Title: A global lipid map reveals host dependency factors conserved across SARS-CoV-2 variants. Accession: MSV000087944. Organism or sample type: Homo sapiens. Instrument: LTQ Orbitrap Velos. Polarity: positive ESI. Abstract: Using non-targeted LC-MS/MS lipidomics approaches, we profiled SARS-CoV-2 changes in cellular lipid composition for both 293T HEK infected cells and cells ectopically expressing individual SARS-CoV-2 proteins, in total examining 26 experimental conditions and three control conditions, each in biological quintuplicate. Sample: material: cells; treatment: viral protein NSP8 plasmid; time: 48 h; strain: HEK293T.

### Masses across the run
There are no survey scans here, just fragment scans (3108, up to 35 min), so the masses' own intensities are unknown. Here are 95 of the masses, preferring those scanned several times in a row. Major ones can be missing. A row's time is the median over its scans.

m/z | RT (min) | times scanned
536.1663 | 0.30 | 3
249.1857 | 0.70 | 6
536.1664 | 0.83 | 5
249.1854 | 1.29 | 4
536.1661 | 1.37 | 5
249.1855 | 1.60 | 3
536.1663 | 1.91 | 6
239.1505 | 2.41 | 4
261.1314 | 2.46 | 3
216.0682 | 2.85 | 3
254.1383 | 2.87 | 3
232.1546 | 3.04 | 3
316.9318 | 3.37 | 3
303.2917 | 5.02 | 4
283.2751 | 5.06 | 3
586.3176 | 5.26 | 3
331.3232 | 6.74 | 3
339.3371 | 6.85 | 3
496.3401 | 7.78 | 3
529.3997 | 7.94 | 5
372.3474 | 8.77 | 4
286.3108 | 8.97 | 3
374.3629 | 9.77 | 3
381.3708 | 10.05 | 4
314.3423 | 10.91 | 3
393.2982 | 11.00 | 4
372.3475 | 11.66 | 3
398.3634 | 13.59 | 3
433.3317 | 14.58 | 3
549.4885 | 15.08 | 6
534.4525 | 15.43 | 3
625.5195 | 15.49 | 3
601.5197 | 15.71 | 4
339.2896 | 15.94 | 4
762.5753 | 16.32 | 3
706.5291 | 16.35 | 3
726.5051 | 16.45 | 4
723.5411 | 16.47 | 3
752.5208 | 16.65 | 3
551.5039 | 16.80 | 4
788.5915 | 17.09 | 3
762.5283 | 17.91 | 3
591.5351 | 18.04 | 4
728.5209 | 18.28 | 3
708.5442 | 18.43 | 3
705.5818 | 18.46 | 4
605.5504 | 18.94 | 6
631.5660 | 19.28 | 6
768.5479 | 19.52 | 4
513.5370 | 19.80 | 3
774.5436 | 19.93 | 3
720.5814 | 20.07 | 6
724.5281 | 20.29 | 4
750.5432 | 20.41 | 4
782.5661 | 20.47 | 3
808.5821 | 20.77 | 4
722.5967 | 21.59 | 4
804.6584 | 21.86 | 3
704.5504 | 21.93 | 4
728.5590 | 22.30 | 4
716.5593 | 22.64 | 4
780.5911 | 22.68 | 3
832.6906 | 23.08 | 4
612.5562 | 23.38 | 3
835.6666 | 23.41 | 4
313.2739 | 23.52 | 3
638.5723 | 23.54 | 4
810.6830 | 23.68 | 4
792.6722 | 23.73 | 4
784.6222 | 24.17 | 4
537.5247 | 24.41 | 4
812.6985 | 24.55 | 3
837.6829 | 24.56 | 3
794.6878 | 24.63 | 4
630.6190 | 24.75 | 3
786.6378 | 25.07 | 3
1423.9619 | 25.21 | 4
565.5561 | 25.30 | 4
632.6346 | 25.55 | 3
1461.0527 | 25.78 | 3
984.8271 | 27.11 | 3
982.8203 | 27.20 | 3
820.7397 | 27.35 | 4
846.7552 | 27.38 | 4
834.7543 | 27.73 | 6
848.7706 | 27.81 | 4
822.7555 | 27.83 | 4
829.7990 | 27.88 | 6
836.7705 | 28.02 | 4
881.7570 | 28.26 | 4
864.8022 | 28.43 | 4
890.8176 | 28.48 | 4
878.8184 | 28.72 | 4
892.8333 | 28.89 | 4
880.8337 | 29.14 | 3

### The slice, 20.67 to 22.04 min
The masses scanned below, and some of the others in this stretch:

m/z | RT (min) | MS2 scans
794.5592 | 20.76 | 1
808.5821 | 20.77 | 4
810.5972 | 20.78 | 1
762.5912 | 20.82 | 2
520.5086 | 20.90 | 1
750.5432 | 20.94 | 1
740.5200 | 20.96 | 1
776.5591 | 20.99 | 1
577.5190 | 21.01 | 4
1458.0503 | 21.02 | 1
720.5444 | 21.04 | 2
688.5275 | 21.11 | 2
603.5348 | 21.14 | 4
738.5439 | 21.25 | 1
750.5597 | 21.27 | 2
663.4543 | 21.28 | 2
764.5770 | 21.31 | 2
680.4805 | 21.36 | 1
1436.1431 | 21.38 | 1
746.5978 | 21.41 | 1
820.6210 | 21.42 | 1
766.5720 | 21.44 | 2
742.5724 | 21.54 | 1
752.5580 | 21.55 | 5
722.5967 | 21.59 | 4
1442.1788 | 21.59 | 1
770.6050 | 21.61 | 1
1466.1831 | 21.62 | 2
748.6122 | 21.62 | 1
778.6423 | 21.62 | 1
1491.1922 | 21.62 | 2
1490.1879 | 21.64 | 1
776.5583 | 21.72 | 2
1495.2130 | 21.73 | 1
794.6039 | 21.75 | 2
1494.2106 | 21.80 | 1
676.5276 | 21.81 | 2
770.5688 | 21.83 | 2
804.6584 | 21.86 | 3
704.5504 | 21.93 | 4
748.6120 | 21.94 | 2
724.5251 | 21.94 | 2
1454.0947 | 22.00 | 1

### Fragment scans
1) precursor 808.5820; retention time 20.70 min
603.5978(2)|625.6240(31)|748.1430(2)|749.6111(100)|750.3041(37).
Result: Tentative composition C44H84NNaO8P+. A better scan would help confirm this.

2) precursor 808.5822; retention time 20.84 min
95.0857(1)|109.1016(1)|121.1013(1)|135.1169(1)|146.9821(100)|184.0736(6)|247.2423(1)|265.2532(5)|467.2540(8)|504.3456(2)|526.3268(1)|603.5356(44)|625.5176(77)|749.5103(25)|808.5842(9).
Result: A weak lead: PC 36:2, C44H84NO8P, [M+Na]+. A better scan would help confirm this. (p = 0.64).
Fragment ions: 808.5842: C44H84NNaO8P+ precursor | 749.5103: C41H75NaO8P+ | 603.5356: C39H71O4+ | 467.2540: C23H41NaO6P+ | 265.2532: C18H33O+ | 146.9821: C2H5NaO4P+

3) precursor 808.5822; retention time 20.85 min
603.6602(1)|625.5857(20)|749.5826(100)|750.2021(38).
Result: Tentative composition C44H84NNaO8P+. (p = 0.62).
Fragment ions: 749.5826: C43H83NaO6P+

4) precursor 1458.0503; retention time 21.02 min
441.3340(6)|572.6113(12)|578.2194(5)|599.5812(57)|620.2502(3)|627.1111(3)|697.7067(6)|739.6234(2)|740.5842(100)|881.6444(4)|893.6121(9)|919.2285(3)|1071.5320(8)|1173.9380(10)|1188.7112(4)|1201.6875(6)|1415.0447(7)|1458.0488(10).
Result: Tentative composition C78H152N2NaO16P2+. This ion alone may not settle the call. Some main peaks are unassigned, so the spectrum may be mixed.

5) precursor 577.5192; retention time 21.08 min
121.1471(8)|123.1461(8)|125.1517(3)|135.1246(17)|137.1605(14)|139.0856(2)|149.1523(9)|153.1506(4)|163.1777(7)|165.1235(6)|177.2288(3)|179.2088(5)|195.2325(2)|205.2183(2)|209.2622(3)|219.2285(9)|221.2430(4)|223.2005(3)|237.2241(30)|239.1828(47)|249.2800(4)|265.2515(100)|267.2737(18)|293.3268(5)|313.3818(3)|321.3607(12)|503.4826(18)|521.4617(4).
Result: The ion is C37H69O4+. Some main peaks are unassigned, so the spectrum may be mixed.

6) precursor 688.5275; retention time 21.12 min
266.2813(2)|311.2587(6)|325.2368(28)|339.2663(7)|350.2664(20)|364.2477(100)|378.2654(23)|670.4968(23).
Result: Tentative composition C38H75NO7P+. A better scan would help confirm this. (p = 0.69).
Fragment ions: 378.2654: C22H36NO4+ | 364.2477: C21H34NO4+ | 339.2663: C17H40O4P+ | 325.2368: C19H33O4+ | 311.2587: C19H35O3+

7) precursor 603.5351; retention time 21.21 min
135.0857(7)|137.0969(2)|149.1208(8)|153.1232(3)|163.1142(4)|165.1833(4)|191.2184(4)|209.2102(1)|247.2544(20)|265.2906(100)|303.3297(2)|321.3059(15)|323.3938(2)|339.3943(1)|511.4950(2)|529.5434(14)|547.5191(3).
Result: Tentative composition C39H71O4+.

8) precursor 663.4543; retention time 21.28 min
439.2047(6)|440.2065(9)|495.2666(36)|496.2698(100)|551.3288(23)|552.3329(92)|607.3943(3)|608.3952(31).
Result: Likely Tris(2,4-di-tert-butylphenyl)phosphate, CC(C)(C)c1ccc(OP(=O)(Oc2ccc(C(C)(C)C)cc2C(C)(C)C)Oc2ccc(C(C)(C)C)cc2C(C)(C)C)c(C(C)(C)C)c1 (C42H63O4P, [M+H]+).

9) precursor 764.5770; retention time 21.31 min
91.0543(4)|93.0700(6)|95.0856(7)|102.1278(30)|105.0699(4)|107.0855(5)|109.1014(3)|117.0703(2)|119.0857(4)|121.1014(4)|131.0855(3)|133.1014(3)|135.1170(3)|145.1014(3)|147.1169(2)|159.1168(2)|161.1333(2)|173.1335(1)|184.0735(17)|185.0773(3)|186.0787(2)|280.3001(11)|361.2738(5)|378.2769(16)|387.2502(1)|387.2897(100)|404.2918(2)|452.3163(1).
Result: Low-mass fragments fit 107.0855 C8H11+, 102.1278 C6H16N+, 95.0856 C7H11+, 93.0700 C7H9+.

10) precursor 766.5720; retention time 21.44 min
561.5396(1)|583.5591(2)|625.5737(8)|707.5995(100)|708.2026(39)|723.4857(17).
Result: Tentative composition C44H81NO7P+. A better scan would help confirm this.

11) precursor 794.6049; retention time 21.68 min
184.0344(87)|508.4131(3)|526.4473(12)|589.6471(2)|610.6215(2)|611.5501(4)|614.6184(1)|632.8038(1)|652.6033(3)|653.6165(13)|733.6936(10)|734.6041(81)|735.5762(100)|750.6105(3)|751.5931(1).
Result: Tentative composition C46H85NO7P+. A better scan would help confirm this. Some main peaks are unassigned, so the spectrum may be mixed.

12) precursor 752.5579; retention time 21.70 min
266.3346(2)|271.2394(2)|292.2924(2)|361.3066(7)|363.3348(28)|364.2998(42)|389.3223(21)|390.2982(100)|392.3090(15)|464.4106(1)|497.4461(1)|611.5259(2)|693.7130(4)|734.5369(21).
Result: Tentative composition C43H79NO7P+.

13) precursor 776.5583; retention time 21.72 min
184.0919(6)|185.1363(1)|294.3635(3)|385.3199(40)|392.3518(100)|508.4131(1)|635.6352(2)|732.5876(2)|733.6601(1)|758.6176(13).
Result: A weak lead: PE 40:5, C45H80NO8P, [M+H-H2O]+. (p = 0.58).
Fragment ions: 392.3518: C25H46NO2+

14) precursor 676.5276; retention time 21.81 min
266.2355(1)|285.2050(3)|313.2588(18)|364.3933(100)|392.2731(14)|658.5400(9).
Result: Tentative composition C37H75NO7P+. A better scan would help confirm this. (p = 0.80).
Fragment ions: 364.3933: C25H50N+

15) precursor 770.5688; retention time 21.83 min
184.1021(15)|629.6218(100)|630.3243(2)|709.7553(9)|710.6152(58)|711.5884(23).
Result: Tentative composition C43H81NO8P+. Some main peaks are unassigned, so the spectrum may be mixed.

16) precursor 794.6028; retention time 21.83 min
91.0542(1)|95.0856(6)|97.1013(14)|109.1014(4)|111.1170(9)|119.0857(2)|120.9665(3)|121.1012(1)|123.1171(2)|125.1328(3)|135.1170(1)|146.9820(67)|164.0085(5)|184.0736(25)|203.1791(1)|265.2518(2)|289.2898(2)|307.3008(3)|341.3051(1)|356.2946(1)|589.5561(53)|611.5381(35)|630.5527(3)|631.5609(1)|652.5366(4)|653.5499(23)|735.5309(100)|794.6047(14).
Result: A weak lead: PC O-36:2, C44H86NO7P, [M+Na]+. (p = 0.64).
Fragment ions: 794.6047: C44H86NNaO7P+ precursor | 735.5309: C41H77NaO7P+ | 164.0085: C2H8NNaO4P+ | 146.9820: C2H5NaO4P+ | 111.1170: C8H15+ | 97.1013: C7H13+ | 95.0856: C7H11+

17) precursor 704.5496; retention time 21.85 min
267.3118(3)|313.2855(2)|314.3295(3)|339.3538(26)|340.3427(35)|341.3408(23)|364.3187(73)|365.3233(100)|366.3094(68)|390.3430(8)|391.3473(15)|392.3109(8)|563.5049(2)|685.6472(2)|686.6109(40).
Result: Tentative composition C39H77NO7P+. The selected precursor is its M+2 isotope peak.

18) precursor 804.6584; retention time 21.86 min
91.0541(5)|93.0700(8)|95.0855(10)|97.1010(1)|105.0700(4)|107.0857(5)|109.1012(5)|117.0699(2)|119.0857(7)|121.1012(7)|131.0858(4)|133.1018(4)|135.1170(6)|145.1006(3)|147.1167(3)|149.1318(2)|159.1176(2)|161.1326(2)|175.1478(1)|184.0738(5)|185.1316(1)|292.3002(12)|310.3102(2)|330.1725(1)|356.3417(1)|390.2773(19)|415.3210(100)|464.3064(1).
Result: Low-mass fragments fit 135.1170 C10H15+, 121.1012 C9H13+, 119.0857 C9H11+, 95.0855 C7H11+, 93.0700 C7H9+.

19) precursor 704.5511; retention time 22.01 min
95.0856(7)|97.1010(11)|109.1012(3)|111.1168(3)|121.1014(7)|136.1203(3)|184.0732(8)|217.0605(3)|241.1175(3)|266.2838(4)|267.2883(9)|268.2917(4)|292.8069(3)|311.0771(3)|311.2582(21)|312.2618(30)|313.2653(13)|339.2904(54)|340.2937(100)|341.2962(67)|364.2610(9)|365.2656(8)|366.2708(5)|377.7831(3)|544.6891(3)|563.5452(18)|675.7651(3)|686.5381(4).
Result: Low-mass fragments fit 121.1014 C9H13+, 97.1010 C7H13+, 95.0856 C7H11+.

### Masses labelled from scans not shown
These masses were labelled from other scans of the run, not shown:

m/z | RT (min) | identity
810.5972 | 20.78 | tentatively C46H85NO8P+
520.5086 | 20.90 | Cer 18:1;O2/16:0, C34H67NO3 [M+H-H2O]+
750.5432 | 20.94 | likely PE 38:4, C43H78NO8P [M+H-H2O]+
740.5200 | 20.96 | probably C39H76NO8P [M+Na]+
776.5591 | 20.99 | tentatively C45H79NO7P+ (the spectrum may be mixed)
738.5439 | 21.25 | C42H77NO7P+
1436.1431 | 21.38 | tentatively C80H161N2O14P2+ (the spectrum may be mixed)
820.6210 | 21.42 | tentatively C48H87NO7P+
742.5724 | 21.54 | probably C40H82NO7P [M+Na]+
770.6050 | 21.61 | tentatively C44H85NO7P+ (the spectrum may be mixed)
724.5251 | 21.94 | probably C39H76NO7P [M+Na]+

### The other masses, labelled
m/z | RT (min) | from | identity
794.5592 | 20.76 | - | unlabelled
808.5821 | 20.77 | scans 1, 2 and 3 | tentatively PC 36:2, C44H84NO8P [M+Na]+
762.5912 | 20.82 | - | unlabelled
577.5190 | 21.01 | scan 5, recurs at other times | probably C37H69O4+ (the spectrum may be mixed) (perhaps background, or a peak's tail)
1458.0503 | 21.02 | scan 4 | tentatively C78H152N2NaO16P2+ (the spectrum may be mixed)
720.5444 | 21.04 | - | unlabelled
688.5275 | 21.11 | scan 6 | tentatively C38H75NO7P+
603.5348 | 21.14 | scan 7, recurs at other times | tentatively C39H71O4+ (perhaps background, or a peak's tail)
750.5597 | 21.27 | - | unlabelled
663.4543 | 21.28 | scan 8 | likely Tris(2,4-di-tert-butylphenyl)phosphate, C42H63O4P [M+H]+, usually a lab contaminant
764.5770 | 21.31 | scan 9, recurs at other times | unlabelled (perhaps background, or a peak's tail)
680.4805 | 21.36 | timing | probably [M+NH4]+ of the molecule that gives 663.4543 (likely Tris(2,4-di-tert-butylphenyl)phosphate), usually a lab contaminant
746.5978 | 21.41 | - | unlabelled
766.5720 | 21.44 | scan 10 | tentatively C44H81NO7P+
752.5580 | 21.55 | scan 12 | tentatively C43H79NO7P+
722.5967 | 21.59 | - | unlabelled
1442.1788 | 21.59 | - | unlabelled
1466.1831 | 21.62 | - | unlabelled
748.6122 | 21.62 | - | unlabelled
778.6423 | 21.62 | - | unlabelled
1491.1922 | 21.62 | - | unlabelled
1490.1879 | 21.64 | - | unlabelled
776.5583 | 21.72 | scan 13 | tentatively PE 40:5, C45H80NO8P [M+H-H2O]+
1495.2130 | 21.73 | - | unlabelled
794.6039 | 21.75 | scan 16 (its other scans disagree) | tentatively PC O-36:2, C44H86NO7P [M+Na]+
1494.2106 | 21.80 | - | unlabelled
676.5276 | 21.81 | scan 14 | tentatively C37H75NO7P+
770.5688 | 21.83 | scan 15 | tentatively C43H81NO8P+ (the spectrum may be mixed)
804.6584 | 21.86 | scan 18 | unlabelled
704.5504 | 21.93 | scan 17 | perhaps an isotope peak of C39H77NO7P+
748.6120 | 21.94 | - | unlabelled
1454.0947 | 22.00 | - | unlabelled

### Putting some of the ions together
- At 21.28 min, 2 masses probably come from one molecule, likely Tris(2,4-di-tert-butylphenyl)phosphate (C42H63O4P), usually a lab contaminant: 663.4543 [M+H]+ and 680.4805 [M+NH4]+.